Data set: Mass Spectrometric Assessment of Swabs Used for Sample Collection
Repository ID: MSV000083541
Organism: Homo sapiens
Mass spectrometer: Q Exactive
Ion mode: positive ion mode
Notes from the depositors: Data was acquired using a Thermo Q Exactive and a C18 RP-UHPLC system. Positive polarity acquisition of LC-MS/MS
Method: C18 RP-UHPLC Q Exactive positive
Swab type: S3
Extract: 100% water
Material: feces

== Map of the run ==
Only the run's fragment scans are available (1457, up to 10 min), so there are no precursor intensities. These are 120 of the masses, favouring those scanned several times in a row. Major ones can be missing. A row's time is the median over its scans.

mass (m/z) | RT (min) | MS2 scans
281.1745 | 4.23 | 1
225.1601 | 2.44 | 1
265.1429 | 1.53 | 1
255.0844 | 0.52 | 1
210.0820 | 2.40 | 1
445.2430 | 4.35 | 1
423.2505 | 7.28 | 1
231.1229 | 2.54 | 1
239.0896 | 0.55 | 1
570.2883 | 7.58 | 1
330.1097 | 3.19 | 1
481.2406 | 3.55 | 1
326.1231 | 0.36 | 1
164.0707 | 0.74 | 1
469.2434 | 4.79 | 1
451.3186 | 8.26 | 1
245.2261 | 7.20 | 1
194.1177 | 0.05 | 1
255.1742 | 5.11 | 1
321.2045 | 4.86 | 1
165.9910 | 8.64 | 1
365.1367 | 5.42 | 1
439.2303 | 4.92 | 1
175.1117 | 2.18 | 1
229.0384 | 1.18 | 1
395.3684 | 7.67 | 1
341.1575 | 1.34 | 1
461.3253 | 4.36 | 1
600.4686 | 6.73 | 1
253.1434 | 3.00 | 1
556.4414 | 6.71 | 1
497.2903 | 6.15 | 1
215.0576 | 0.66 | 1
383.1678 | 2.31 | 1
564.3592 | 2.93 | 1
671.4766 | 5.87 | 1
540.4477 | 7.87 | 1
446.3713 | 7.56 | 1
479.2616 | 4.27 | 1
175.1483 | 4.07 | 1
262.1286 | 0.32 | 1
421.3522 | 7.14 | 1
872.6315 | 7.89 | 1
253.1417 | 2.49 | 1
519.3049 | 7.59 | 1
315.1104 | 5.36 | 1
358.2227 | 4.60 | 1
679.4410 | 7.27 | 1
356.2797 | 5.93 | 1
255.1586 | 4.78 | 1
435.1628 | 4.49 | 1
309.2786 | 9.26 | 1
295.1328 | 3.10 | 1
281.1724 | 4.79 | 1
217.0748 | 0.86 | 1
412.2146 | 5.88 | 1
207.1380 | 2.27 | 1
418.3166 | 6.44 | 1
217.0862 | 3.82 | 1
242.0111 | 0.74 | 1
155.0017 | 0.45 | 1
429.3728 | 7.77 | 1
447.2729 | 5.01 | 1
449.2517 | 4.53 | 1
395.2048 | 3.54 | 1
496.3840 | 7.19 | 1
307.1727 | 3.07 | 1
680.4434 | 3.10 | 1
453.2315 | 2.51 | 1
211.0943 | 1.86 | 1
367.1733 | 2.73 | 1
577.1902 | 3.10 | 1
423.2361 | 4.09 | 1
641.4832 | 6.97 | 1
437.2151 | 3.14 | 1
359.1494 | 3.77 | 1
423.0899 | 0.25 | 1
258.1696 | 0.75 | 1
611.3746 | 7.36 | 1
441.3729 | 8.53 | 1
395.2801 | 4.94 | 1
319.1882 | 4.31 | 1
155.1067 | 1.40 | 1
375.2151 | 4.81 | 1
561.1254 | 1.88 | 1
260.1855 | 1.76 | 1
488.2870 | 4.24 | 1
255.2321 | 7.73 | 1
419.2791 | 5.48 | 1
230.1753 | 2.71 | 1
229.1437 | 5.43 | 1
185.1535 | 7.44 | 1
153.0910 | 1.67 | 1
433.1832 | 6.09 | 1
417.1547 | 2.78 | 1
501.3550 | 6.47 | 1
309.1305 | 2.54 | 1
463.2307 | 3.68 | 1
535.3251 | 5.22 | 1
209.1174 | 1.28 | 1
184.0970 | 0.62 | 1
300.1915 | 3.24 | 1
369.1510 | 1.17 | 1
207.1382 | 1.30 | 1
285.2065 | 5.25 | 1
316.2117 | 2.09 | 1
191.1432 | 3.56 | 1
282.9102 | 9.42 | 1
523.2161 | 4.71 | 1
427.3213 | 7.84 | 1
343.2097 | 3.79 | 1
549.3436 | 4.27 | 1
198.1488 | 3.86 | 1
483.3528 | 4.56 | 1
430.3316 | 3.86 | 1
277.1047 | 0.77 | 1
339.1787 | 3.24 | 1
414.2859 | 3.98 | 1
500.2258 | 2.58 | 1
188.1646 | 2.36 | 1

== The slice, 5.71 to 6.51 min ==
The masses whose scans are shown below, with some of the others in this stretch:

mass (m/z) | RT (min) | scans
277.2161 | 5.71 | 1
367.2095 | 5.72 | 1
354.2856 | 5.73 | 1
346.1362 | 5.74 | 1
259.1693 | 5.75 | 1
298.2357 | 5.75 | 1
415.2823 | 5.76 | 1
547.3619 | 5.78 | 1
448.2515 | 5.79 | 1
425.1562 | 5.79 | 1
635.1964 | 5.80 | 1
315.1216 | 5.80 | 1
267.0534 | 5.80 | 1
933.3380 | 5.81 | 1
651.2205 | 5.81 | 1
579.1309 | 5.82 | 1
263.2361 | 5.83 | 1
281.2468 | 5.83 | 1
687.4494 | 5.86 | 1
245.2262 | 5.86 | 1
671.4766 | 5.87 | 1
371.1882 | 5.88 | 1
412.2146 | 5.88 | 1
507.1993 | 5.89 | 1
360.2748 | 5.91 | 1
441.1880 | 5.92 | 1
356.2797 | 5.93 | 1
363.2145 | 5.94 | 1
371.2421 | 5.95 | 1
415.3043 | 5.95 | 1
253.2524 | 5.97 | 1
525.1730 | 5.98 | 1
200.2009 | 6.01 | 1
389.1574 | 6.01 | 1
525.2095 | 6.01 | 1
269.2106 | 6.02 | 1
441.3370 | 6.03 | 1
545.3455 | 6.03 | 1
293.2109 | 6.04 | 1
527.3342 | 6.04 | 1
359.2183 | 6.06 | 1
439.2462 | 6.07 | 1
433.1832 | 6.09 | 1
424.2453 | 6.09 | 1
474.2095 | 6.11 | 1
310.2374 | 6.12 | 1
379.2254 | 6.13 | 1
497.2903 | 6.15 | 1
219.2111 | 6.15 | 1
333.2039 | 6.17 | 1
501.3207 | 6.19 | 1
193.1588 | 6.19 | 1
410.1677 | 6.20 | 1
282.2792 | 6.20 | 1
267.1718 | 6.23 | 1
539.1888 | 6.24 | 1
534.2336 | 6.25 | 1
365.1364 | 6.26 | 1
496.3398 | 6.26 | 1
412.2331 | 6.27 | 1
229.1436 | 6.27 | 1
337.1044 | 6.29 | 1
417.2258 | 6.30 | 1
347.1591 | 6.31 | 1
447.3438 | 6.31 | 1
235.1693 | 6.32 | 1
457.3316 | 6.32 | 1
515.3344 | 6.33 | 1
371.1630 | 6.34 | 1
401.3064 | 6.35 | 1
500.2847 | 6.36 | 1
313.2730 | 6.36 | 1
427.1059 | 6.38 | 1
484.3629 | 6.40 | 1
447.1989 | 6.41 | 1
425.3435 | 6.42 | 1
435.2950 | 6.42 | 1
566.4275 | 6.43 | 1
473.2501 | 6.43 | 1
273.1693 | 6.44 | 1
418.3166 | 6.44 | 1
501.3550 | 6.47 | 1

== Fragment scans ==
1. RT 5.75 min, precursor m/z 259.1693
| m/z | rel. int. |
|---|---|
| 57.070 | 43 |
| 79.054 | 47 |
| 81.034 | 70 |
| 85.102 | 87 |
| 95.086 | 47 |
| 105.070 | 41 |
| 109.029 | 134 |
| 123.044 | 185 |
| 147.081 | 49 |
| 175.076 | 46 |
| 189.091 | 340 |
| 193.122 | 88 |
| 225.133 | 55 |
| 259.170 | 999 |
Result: The ion is C17H23O2+. (p = 1.00).
Fragment ions:
- 57.070 C4H9+
- 79.054 C6H7+
- 81.034 C5H5O+
- 85.102 C6H13+
- 95.086 C7H11+
- 105.070 C8H9+
- 109.029 C6H5O2+
- 123.044 C7H7O2+
- 147.081 C10H11O+
- 175.076 C11H11O2+ (loss of C6H12)
- 189.091 C12H13O2+ (loss of C5H10)
- 193.122 C12H17O2+ (loss of C5H6)
- 259.170 C17H23O2+ precursor

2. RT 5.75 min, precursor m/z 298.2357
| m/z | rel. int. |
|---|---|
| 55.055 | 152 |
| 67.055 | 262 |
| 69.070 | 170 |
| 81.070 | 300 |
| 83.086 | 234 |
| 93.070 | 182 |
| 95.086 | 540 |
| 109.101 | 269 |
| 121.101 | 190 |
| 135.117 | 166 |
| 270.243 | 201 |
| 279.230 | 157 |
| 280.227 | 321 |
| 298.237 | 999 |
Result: Best ion formula, uncertain: C17H32NO3+. (p = 0.80).
Fragment ions:
- 55.055 C4H7+
- 67.055 C5H7+
- 69.070 C5H9+
- 81.070 C6H9+
- 83.086 C6H11+
- 93.070 C7H9+
- 95.086 C7H11+
- 109.101 C8H13+
- 121.101 C9H13+
- 135.117 C10H15+
- 270.243 C16H32NO2+ (loss of CO)
- 280.227 C17H30NO2+ (loss of H2O)
- 298.237 C17H32NO3+ precursor

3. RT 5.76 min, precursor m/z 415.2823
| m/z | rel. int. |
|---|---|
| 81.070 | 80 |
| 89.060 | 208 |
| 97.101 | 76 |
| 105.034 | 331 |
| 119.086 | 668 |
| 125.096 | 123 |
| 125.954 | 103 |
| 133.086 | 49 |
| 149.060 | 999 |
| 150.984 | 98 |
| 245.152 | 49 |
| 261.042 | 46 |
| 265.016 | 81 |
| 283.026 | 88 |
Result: The ion is C24H40NaO4+. This scan alone may not settle the call. (p = 0.96).
Fragment ions:
- 81.070 C6H9+
- 97.101 C7H13+
- 105.034 C7H5O+
- 119.086 C9H11+
- 125.096 C8H13O+
- 149.060 C9H9O2+
- 245.152 C14H22NaO2+
Candidates for C24H40O4 [M+Na]+, with the chance of each:
- ChenoDeoxyCholic acid, CC(CCC(=O)O)C1CCC2C3C(O)CC4CC(O)CCC4(C)C3CCC12C, p=0.27
- none of these, p=0.73

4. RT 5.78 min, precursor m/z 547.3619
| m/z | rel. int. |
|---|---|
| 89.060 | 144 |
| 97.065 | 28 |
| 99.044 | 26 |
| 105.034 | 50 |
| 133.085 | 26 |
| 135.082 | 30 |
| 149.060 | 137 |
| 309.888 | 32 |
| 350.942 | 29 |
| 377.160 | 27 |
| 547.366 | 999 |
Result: By mass alone: 99.044 C5H7O2+, 97.065 C6H9O+, 89.060 C4H9O2+. Tentative formulas, best first: C32H51O7+ 0.39.

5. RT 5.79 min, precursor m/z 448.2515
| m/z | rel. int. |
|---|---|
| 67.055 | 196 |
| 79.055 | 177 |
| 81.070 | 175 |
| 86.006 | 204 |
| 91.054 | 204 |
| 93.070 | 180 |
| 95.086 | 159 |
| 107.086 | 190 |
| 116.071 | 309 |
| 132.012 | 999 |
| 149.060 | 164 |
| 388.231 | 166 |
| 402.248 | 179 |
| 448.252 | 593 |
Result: Level 4: C25H37NO4S | [M+H]+.
Fragment ions:
- 67.055 C5H7+
- 79.055 C6H7+
- 81.070 C6H9+
- 86.006 C3H4NS+
- 91.054 C7H7+
- 93.070 C7H9+
- 95.086 C7H11+
- 107.086 C8H11+
- 116.071 C5H10NO2+
- 132.012 C4H6NO2S+
- 149.060 C9H9O2+
- 388.231 C23H34NO2S+ (loss of C2H4O2)
- 402.248 C24H36NO2S+ (loss of CH2O2)
- 448.252 C25H38NO4S+ precursor

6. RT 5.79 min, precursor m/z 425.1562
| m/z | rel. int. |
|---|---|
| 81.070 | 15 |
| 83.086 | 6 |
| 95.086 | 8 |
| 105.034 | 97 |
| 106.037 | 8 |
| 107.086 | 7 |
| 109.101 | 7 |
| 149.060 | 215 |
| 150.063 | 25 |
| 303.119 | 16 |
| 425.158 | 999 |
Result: [M+Na]+ of C22H26O7; best candidate, uncertain: 2-[2-[2-(2-benzoyloxyethoxy)ethoxy]ethoxy]ethyl benzoate, O=C(OCCOCCOCCOCCOC(=O)c1ccccc1)c1ccccc1. (p = 0.56). Class: Benzene and substituted derivatives.
Fragment ions:
- 81.070 C6H9+
- 105.034 C7H5O+
- 149.060 C9H9O2+
- 425.158 C22H26NaO7+ precursor
Candidates for C22H26O7 [M+Na]+, with the chance of each:
- 2-[2-[2-(2-benzoyloxyethoxy)ethoxy]ethoxy]ethyl benzoate, O=C(OCCOCCOCCOCCOC(=O)c1ccccc1)c1ccccc1, p=0.56
- none of these, p=0.44

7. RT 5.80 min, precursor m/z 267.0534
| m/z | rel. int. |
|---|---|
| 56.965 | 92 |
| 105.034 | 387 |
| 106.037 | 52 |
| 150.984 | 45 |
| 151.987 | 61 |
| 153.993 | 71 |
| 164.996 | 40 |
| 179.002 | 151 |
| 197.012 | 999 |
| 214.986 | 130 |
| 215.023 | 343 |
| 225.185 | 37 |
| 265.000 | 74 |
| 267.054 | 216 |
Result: Tentative formulas, best first: C9H15O7S+ 0.27.

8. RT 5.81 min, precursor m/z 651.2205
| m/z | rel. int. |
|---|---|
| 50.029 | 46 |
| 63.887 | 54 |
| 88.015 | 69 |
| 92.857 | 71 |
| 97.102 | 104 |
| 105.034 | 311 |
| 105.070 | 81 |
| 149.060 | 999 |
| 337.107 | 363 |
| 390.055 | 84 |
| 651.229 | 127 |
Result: Best ion formula, uncertain: C36H36NaO10+. (p = 0.87).
Fragment ions:
- 97.102 C7H13+
- 105.034 C7H5O+
- 105.070 C8H9+
- 149.060 C9H9O2+
- 337.107 C20H17O5+

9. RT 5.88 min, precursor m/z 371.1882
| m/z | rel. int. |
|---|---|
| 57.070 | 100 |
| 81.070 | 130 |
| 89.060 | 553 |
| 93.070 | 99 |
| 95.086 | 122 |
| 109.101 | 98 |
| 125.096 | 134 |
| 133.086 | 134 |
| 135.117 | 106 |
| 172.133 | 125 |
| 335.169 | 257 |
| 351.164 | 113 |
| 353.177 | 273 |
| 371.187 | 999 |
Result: Neutral losses: 2 H2O to 335.169. By mass alone: 135.117 C10H15+, 133.086 C6H13O3+, 125.096 C8H13O+, 109.101 C8H13+, 95.086 C7H11+, 93.070 C7H9+, 89.060 C4H9O2+, 81.070 C6H9+, 57.070 C4H9+.

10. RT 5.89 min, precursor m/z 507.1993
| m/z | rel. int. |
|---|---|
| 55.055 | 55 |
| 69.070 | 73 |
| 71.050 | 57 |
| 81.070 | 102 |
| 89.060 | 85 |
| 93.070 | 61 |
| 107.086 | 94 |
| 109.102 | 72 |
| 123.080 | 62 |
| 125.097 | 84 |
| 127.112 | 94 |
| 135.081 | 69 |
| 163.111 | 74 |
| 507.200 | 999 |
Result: Best ion formula, uncertain: C27H32NaO8+. Another ion of the same compound would help confirm this. (p = 0.63).
Fragment ions:
- 55.055 C4H7+
- 69.070 C5H9+
- 71.050 C4H7O+
- 81.070 C6H9+
- 93.070 C7H9+
- 107.086 C8H11+
- 109.102 C8H13+
- 123.080 C8H11O+
- 125.097 C8H13O+
- 127.112 C8H15O+
- 135.081 C9H11O+
- 163.111 C11H15O+
- 507.200 C27H32NaO8+ precursor

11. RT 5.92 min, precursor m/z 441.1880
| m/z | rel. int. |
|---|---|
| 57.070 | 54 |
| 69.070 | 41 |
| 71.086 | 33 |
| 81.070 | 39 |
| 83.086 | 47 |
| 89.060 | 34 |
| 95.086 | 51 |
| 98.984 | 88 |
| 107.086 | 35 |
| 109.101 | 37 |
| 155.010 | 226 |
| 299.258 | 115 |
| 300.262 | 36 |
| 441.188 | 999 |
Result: Best ion formula, uncertain: C23H30NaO7+. (p = 0.51).
Fragment ions:
- 57.070 C4H9+
- 69.070 C5H9+
- 71.086 C5H11+
- 81.070 C6H9+
- 83.086 C6H11+
- 89.060 C4H9O2+
- 95.086 C7H11+
- 107.086 C8H11+
- 109.101 C8H13+
- 441.188 C23H30NaO7+ precursor

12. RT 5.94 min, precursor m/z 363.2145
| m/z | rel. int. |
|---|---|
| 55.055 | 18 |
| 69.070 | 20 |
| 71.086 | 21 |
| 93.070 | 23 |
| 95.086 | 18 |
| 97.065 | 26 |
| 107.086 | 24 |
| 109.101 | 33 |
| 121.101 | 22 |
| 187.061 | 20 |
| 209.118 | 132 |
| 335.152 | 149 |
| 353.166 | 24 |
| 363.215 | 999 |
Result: Best ion formula, uncertain: C19H32NaO5+. Another ion of the same compound would help confirm this. (p = 0.72).
Fragment ions:
- 55.055 C4H7+
- 69.070 C5H9+
- 71.086 C5H11+
- 93.070 C7H9+
- 95.086 C7H11+
- 97.065 C6H9O+
- 107.086 C8H11+
- 109.101 C8H13+
- 121.101 C9H13+
- 187.061 C8H11O5+
- 209.118 C12H17O3+
- 363.215 C19H32NaO5+ precursor

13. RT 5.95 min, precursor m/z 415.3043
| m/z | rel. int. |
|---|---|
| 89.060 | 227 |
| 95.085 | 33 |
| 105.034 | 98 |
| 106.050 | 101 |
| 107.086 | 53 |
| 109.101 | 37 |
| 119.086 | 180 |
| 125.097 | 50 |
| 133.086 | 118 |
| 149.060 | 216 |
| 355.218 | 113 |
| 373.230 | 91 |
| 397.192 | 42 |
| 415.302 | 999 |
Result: By mass alone: 133.086 C6H13O3+, 125.097 C8H13O+, 119.086 C9H11+, 109.101 C8H13+, 107.086 C8H11+, 106.050 C3H8NO3+, 95.085 C7H11+, 89.060 C4H9O2+.

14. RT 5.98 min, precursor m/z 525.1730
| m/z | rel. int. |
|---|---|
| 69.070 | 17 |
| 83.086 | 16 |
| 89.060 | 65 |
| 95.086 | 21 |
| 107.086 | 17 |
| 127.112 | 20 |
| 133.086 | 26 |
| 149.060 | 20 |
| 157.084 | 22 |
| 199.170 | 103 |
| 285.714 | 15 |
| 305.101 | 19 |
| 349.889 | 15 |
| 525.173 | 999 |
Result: Best ion formula, uncertain: C26H30NaO10+. (p = 0.59).
Fragment ions:
- 69.070 C5H9+
- 83.086 C6H11+
- 89.060 C4H9O2+
- 95.086 C7H11+
- 107.086 C8H11+
- 127.112 C8H15O+
- 133.086 C6H13O3+
- 149.060 C9H9O2+
- 157.084 C6H14NaO3+
- 199.170 C12H23O2+
- 525.173 C26H30NaO10+ precursor

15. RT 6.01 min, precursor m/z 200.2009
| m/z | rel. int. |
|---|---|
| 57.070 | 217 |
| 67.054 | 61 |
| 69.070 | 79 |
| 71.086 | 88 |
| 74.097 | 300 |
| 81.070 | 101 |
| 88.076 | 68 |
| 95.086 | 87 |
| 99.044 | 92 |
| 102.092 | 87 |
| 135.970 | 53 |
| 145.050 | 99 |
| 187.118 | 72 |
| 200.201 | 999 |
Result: Likely formula C12H25NO ([M+H]+, ion C12H26NO+). (p = 0.88).
Fragment ions:
- 57.070 C4H9+
- 67.054 C5H7+
- 69.070 C5H9+
- 71.086 C5H11+
- 74.097 C4H12N+
- 81.070 C6H9+
- 88.076 C4H10NO+
- 95.086 C7H11+
- 102.092 C5H12NO+ (loss of C7H14)
- 200.201 C12H26NO+ precursor
Candidates for C12H25NO [M+H]+, with the chance of each:
- Dodecanamide, CCCCCCCCCCCC(N)=O, p=0.36
- N,N-Dimethyldecanamide, CCCCCCCCCC(=O)N(C)C, p=0.11
- none of these, p=0.53

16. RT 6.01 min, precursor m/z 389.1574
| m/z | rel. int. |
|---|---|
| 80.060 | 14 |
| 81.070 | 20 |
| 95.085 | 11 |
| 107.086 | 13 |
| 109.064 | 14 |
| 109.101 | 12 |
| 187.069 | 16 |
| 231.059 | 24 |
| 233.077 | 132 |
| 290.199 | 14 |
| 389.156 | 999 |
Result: Best ion formula, uncertain: C19H26NaO7+. This scan alone may not settle the call.

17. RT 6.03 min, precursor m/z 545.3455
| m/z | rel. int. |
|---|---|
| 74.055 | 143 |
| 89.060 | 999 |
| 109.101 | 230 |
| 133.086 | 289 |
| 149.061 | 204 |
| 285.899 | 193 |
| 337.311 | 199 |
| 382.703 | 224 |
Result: By mass alone: 133.086 C6H13O3+, 109.101 C8H13+, 89.060 C4H9O2+.

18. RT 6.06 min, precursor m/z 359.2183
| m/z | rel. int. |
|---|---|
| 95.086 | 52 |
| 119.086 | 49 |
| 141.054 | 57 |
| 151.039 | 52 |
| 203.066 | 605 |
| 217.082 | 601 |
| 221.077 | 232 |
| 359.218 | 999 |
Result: By mass alone: 119.086 C9H11+, 95.086 C7H11+.

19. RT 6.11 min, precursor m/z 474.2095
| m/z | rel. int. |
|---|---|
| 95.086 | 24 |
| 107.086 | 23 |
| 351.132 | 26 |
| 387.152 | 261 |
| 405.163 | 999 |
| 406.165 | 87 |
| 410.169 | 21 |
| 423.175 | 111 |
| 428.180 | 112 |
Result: Tentative formulas, best first: C18H37NO11P+ 0.09.

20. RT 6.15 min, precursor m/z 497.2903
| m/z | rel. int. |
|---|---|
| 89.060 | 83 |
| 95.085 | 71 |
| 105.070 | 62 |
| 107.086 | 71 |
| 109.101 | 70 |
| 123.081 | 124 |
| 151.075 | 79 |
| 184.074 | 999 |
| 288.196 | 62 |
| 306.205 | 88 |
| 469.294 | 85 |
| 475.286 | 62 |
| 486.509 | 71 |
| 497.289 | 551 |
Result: By mass alone: 123.081 C8H11O+, 109.101 C8H13+, 107.086 C8H11+, 105.070 C8H9+, 95.085 C7H11+, 89.060 C4H9O2+.

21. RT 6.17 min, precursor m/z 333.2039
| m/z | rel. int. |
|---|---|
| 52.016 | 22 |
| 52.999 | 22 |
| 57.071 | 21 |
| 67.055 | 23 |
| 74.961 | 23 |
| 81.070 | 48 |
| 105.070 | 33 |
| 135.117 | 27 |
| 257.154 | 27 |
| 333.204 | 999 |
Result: Best ion formula, uncertain: C18H30NaO4+. (p = 0.51).
Fragment ions:
- 52.999 CH2NaO+
- 57.071 C4H9+
- 67.055 C5H7+
- 81.070 C6H9+
- 105.070 C8H9+
- 135.117 C10H15+
- 333.204 C18H30NaO4+ precursor
Candidates for C18H30O4 [M+Na]+, with the chance of each:
- Auxin b, CCC(C)C1C=C(C(O)CC(=O)CC(=O)O)C(C(C)CC)C1, p=0.13
- none of these, p=0.87

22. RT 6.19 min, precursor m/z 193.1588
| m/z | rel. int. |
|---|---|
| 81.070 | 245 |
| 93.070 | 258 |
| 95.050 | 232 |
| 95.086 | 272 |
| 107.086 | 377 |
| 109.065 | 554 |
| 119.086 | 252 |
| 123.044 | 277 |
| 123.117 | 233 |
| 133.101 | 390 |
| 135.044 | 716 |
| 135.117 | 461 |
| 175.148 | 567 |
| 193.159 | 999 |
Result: Likely formula C13H20O ([M+H]+, ion C13H21O+). (p = 0.77).
Fragment ions:
- 81.070 C6H9+
- 93.070 C7H9+
- 95.050 C6H7O+ (loss of C7H14)
- 95.086 C7H11+ (loss of C6H10O)
- 107.086 C8H11+ (loss of C5H10O)
- 109.065 C7H9O+ (loss of C6H12)
- 119.086 C9H11+ (loss of C4H10O)
- 123.117 C9H15+ (loss of C4H6O)
- 133.101 C10H13+ (loss of C3H8O)
- 135.117 C10H15+ (loss of C3H6O)
- 175.148 C13H19+ (loss of H2O)
- 193.159 C13H21O+ precursor

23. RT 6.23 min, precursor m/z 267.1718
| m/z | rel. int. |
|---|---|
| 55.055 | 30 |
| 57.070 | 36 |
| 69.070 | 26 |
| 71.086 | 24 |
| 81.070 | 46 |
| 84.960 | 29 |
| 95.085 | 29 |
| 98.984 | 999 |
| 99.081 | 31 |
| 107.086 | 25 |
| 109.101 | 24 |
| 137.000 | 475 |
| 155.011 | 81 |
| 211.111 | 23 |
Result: [M+H]+ of C12H27O4P; best candidate, uncertain: Tributyl phosphate, CCCCOP(=O)(OCCCC)OCCCC. (p = 0.54). Class: Organic phosphoric acids and derivatives.
Fragment ions:
- 81.070 C6H9+
- 98.984 H4O4P+
Candidates for C12H27O4P [M+H]+, with the chance of each:
- Tributyl phosphate, CCCCOP(=O)(OCCCC)OCCCC, p=0.54
- Triisobutyl phosphate, CC(C)COP(=O)(OCC(C)C)OCC(C)C, p=0.05
- none of these, p=0.41

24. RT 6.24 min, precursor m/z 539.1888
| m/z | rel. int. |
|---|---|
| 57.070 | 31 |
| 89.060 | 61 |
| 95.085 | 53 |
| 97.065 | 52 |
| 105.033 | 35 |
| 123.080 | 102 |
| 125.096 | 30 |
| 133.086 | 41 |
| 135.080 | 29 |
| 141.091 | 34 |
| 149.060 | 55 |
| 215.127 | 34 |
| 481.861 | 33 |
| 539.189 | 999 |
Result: Likely formula C27H32O10 ([M+Na]+, ion C27H32NaO10+). (p = 0.87). Class: Benzene and substituted derivatives. Another ion of the same compound would help confirm this.
Fragment ions:
- 57.070 C4H9+
- 89.060 C4H9O2+
- 95.085 C7H11+
- 97.065 C6H9O+
- 105.033 C7H5O+
- 123.080 C8H11O+
- 125.096 C8H13O+
- 133.086 C6H13O3+
- 135.080 C9H11O+
- 141.091 C8H13O2+
- 149.060 C9H9O2+
- 215.127 C11H19O4+
- 539.189 C27H32NaO10+ precursor

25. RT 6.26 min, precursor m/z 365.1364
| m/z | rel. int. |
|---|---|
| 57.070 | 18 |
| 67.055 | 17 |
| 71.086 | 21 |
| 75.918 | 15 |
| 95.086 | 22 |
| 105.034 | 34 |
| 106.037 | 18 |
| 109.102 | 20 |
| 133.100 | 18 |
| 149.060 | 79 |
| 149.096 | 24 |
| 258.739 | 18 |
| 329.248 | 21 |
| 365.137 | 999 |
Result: Best ion formula, uncertain: C20H22NaO5+. This scan alone may not settle the call. (p = 0.69).
Fragment ions:
- 57.070 C4H9+
- 67.055 C5H7+
- 71.086 C5H11+
- 95.086 C7H11+
- 105.034 C7H5O+
- 109.102 C8H13+
- 133.100 C10H13+
- 149.060 C9H9O2+
- 149.096 C10H13O+
- 365.137 C20H22NaO5+ precursor

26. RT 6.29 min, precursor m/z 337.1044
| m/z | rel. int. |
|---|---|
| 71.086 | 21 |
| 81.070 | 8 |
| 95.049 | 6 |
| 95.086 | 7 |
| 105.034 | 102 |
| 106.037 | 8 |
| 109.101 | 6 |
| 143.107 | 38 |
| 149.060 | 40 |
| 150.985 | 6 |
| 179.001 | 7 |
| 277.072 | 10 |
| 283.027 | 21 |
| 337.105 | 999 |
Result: Likely Diethylene glycol dibenzoate, O=C(OCCOCCOC(=O)c1ccccc1)c1ccccc1 (C18H18O5, [M+Na]+). (p = 0.77).
Fragment ions:
- 71.086 C5H11+
- 81.070 C6H9+
- 95.049 C6H7O+
- 95.086 C7H11+
- 105.034 C7H5O+ benzoyl
- 109.101 C8H13+
- 149.060 C9H9O2+ (*CCOC(=O)c1ccccc1)
- 337.105 C18H18NaO5+ precursor
Candidates for C18H18O5 [M+Na]+, with the chance of each:
- Diethylene glycol dibenzoate, O=C(OCCOCCOC(=O)c1ccccc1)c1ccccc1, p=0.77
- none of these, p=0.23

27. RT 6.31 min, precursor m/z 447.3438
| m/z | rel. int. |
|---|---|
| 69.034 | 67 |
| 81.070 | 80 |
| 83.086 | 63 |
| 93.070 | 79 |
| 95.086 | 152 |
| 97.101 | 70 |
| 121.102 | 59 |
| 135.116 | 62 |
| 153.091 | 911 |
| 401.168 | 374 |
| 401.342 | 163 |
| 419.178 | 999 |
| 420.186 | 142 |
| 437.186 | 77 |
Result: By mass alone: 153.091 C9H13O2+, 121.102 C9H13+, 97.101 C7H13+, 95.086 C7H11+, 93.070 C7H9+, 83.086 C6H11+, 81.070 C6H9+, 69.034 C4H5O+.

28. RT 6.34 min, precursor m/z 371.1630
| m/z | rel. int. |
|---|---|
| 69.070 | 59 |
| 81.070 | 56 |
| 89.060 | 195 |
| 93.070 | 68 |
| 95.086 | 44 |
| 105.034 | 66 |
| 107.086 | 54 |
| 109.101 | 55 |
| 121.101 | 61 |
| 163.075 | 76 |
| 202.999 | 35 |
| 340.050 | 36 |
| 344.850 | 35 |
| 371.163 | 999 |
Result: By mass alone: 121.101 C9H13+, 109.101 C8H13+, 107.086 C8H11+, 95.086 C7H11+, 93.070 C7H9+, 89.060 C4H9O2+, 81.070 C6H9+, 69.070 C5H9+. Tentative formulas, best first: C25H23O3+ 0.18.

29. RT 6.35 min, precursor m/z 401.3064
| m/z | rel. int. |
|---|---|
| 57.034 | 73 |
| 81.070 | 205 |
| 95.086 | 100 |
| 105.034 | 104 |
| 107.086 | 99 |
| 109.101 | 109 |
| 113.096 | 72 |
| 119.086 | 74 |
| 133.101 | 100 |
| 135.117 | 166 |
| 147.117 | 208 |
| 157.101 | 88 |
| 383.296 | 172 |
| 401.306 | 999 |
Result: Best ion formula, uncertain: C26H41O3+. (p = 0.90). Class: Steroids and steroid derivatives. This scan alone may not settle the call.
Fragment ions:
- 57.034 C3H5O+
- 81.070 C6H9+
- 95.086 C7H11+
- 105.034 C7H5O+
- 107.086 C8H11+
- 109.101 C8H13+
- 113.096 C7H13O+
- 119.086 C9H11+
- 133.101 C10H13+
- 135.117 C10H15+
- 147.117 C11H15+
- 157.101 C12H13+
- 383.296 C26H39O2+ (loss of H2O)
- 401.306 C26H41O3+ precursor
Candidates for C26H40O3 [M+H]+, with the chance of each:
- CCC(=O)CCC(C)C1CCC2C3CCC4=CC(=O)CCC4(C)C3(O)CCC12C, p=0.06
- CCC(=O)CCC(C)C1CCC2C3C(=O)C=C4CC(O)CCC4(C)C3CCC12C (in silico), p=0.05
- none of these, p=0.89

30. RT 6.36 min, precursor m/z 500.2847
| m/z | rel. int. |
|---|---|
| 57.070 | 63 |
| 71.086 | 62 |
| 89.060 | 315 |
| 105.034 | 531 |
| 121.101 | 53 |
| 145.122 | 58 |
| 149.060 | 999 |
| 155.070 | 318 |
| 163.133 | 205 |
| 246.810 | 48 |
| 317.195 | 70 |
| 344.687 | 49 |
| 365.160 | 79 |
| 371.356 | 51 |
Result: By mass alone: 163.133 C8H19O3+, 155.070 C8H11O3+, 121.101 C9H13+, 89.060 C4H9O2+, 71.086 C5H11+, 57.070 C4H9+. Tentative formulas, best first: C25H42NO9+ 0.36.

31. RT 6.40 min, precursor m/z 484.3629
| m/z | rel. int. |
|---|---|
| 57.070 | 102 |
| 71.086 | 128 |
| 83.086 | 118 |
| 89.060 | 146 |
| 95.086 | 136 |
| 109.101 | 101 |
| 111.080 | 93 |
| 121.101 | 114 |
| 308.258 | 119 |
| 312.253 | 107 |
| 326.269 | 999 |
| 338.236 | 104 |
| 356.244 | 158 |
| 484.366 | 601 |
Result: Best ion formula, uncertain: C27H50NO6+. (p = 0.79).
Fragment ions:
- 57.070 C4H9+
- 71.086 C5H11+
- 83.086 C6H11+
- 95.086 C7H11+
- 109.101 C8H13+
- 111.080 C7H11O+
- 121.101 C9H13+
- 308.258 C19H34NO2+
- 312.253 C18H34NO3+
- 326.269 C19H36NO3+
- 356.244 C19H34NO5+
- 484.366 C27H50NO6+ precursor

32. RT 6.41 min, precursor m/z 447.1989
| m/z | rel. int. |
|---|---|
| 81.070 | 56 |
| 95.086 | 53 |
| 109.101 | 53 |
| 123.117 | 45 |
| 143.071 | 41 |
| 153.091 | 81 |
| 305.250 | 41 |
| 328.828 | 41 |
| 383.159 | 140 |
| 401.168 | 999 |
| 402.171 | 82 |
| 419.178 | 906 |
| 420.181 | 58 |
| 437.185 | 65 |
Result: By mass alone: 153.091 C9H13O2+, 109.101 C8H13+, 95.086 C7H11+, 81.070 C6H9+.

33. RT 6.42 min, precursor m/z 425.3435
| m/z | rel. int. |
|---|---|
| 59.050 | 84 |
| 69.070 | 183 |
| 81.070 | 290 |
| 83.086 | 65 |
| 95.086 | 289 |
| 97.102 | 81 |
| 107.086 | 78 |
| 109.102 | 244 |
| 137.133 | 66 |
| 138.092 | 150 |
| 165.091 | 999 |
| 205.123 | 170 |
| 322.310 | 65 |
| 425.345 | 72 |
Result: [M+H]+ of C29H44O2; best candidate, uncertain: alpha-Tocotrienol, CC(C)=CCCC(C)=CCCC(C)=CCCC1(C)CCc2c(C)c(O)c(C)c(C)c2O1. (p = 0.59). Class: Prenol lipids.
Fragment ions:
- 59.050 C3H7O+
- 69.070 C5H9+
- 81.070 C6H9+
- 83.086 C6H11+
- 95.086 C7H11+
- 97.102 C7H13+
- 107.086 C8H11+
- 109.102 C8H13+
- 137.133 C10H17+
- 165.091 C10H13O2+
- 205.123 C13H17O2+
- 425.345 C29H45O2+ precursor
Candidates for C29H44O2 [M+H]+, with the chance of each:
- alpha-Tocotrienol, CC(C)=CCCC(C)=CCCC(C)=CCCC1(C)CCc2c(C)c(O)c(C)c(C)c2O1, p=0.59
- C=CC(=C(C)CCC=C(C)CCCC(C)C)C1(C)CCc2c(C)c(O)c(C)c(C)c2O1, p=0.06
- C=C(CCC=C(C)CCC=C(C)CCC=C(C)C)CCc1c(C)c(O)c(C)c(C)c1O, p=0.05
- none of these, p=0.30

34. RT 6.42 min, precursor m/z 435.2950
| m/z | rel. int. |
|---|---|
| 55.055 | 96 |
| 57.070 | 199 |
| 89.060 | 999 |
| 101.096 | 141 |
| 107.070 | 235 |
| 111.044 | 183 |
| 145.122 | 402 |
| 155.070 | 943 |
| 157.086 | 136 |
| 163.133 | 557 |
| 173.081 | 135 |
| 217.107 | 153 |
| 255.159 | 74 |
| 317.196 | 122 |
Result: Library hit: Bis[2-(2-butoxyethoxy)ethyl] hexandioate; C22H42O8; [M+H]+; CCCCOCCOCCOC(=O)CCCCC(=O)OCCOCCOCCCC.
Fragment ions:
- 55.055 C4H7+
- 57.070 C4H9+ (*CCCC)
- 89.060 C4H9O2+
- 101.096 C6H13O+ (*CCOCCCC)
- 107.070 C4H11O3+
- 111.044 C6H7O2+
- 145.122 C8H17O2+ (*CCOCCOCCCC)
- 155.070 C8H11O3+
- 157.086 C8H13O3+
- 163.133 C8H19O3+ (*OCCOCCOCCCC)
- 173.081 C8H13O4+
- 217.107 C10H17O5+
- 317.196 C16H29O6+ (*CCOC(=O)CCCCC(=O)OCCOCCOCCCC)

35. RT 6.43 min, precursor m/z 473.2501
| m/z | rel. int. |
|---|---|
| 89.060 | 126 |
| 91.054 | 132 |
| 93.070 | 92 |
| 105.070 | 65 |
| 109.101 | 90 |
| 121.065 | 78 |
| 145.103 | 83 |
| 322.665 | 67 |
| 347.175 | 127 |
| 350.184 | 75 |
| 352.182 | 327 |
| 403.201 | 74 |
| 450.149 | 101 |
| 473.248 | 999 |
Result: Elutes with scan 34, and together they fit one molecule, C22H42O8, as [M+H]+ there and [M+K]+ here. From this scan alone: By mass alone: 121.065 C8H9O+, 109.101 C8H13+, 105.070 C8H9+, 93.070 C7H9+, 91.054 C7H7+, 89.060 C4H9O2+.

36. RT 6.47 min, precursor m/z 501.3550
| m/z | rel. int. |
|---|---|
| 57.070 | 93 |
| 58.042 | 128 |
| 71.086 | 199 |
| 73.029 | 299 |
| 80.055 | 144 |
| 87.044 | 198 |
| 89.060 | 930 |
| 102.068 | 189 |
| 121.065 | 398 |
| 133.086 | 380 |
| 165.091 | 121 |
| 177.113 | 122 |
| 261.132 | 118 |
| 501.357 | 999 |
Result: By mass alone: 165.091 C10H13O2+, 133.086 C6H13O3+, 121.065 C8H9O+, 89.060 C4H9O2+, 87.044 C4H7O2+, 73.029 C3H5O2+, 71.086 C5H11+, 57.070 C4H9+.

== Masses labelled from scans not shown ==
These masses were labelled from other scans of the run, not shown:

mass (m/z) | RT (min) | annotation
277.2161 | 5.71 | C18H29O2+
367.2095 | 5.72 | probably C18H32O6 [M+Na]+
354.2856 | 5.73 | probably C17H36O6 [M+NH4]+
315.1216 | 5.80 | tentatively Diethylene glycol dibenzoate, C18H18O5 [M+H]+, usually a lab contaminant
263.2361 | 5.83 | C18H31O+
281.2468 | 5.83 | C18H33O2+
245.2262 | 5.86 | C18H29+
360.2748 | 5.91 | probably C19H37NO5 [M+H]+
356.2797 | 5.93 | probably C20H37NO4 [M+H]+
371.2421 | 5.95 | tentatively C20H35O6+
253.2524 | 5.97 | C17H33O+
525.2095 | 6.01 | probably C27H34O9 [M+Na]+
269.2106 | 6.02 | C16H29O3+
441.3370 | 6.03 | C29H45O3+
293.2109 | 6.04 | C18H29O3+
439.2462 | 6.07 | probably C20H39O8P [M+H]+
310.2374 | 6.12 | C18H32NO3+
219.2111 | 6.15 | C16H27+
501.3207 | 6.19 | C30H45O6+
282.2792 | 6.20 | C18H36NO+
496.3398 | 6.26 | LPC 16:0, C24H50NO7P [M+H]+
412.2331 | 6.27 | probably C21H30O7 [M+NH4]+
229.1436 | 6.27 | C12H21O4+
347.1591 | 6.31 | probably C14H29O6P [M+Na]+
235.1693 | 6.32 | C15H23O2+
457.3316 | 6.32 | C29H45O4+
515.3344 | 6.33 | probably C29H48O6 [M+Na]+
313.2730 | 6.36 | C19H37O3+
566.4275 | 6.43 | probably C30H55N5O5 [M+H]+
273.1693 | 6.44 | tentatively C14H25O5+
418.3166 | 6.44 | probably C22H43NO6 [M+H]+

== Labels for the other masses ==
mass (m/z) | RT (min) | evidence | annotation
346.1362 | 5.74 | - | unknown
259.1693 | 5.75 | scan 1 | C17H23O2+
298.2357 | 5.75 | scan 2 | tentatively C17H32NO3+
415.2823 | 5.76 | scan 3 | probably C24H40NaO4+
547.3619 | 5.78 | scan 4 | unknown
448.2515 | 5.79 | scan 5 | probably C25H37NO4S [M+H]+
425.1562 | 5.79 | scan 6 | tentatively 2-[2-[2-(2-benzoyloxyethoxy)ethoxy]ethoxy]ethyl benzoate, C22H26O7 [M+Na]+, usually a lab contaminant
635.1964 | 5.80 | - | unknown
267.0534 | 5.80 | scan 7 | unknown
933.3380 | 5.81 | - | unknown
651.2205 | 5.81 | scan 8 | tentatively C36H36NaO10+
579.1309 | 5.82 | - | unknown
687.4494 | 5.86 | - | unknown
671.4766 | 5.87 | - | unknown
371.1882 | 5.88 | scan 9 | unknown
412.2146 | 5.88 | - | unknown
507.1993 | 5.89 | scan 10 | tentatively C27H32NaO8+
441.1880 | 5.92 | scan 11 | tentatively C23H30NaO7+
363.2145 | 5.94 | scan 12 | tentatively C19H32NaO5+
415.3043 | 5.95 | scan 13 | unknown
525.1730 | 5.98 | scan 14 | tentatively C26H30NaO10+
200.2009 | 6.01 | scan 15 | probably C12H25NO [M+H]+
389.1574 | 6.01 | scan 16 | tentatively C19H26NaO7+
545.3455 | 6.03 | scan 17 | unknown
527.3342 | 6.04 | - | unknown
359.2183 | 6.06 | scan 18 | unknown
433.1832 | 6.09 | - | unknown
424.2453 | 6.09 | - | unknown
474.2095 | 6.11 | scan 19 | unknown
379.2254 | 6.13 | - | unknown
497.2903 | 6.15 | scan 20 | unknown
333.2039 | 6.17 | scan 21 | tentatively C18H30NaO4+
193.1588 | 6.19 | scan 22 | probably C13H20O [M+H]+
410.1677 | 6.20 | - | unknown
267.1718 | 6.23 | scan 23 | tentatively Tributyl phosphate, C12H27O4P [M+H]+, usually a lab contaminant
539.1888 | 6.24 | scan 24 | probably C27H32O10 [M+Na]+
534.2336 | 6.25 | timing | probably [M+NH4]+ of the molecule that gives 539.1888 (C27H32O10)
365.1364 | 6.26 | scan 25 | tentatively C20H22NaO5+
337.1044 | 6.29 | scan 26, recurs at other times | likely Diethylene glycol dibenzoate, C18H18O5 [M+Na]+, usually a lab contaminant (perhaps background, or a peak's tail)
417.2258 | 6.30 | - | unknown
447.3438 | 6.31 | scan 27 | unknown
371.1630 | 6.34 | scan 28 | unknown
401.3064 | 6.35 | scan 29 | tentatively C26H41O3+
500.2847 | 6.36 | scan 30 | unknown
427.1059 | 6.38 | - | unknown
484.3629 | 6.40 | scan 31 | tentatively C27H50NO6+
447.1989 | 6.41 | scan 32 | unknown
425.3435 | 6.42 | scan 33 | tentatively alpha-Tocotrienol, C29H44O2 [M+H]+
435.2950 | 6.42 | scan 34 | putatively Bis[2-(2-butoxyethoxy)ethyl] hexandioate, C22H42O8 [M+H]+, usually a lab contaminant
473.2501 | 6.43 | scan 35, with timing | probably [M+K]+ of the molecule that gives 435.2950 (putatively Bis[2-(2-butoxyethoxy)ethyl] hexandioate), usually a lab contaminant
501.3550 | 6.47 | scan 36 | unknown

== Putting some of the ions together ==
- At 6.24 min, 2 masses probably come from one molecule, C27H32O10: 539.1888 [M+Na]+ and 534.2336 [M+NH4]+.
- At 6.42 min, 2 masses probably come from one molecule, putatively Bis[2-(2-butoxyethoxy)ethyl] hexandioate (C22H42O8), usually a lab contaminant: 435.2950 [M+H]+ and 473.2501 [M+K]+.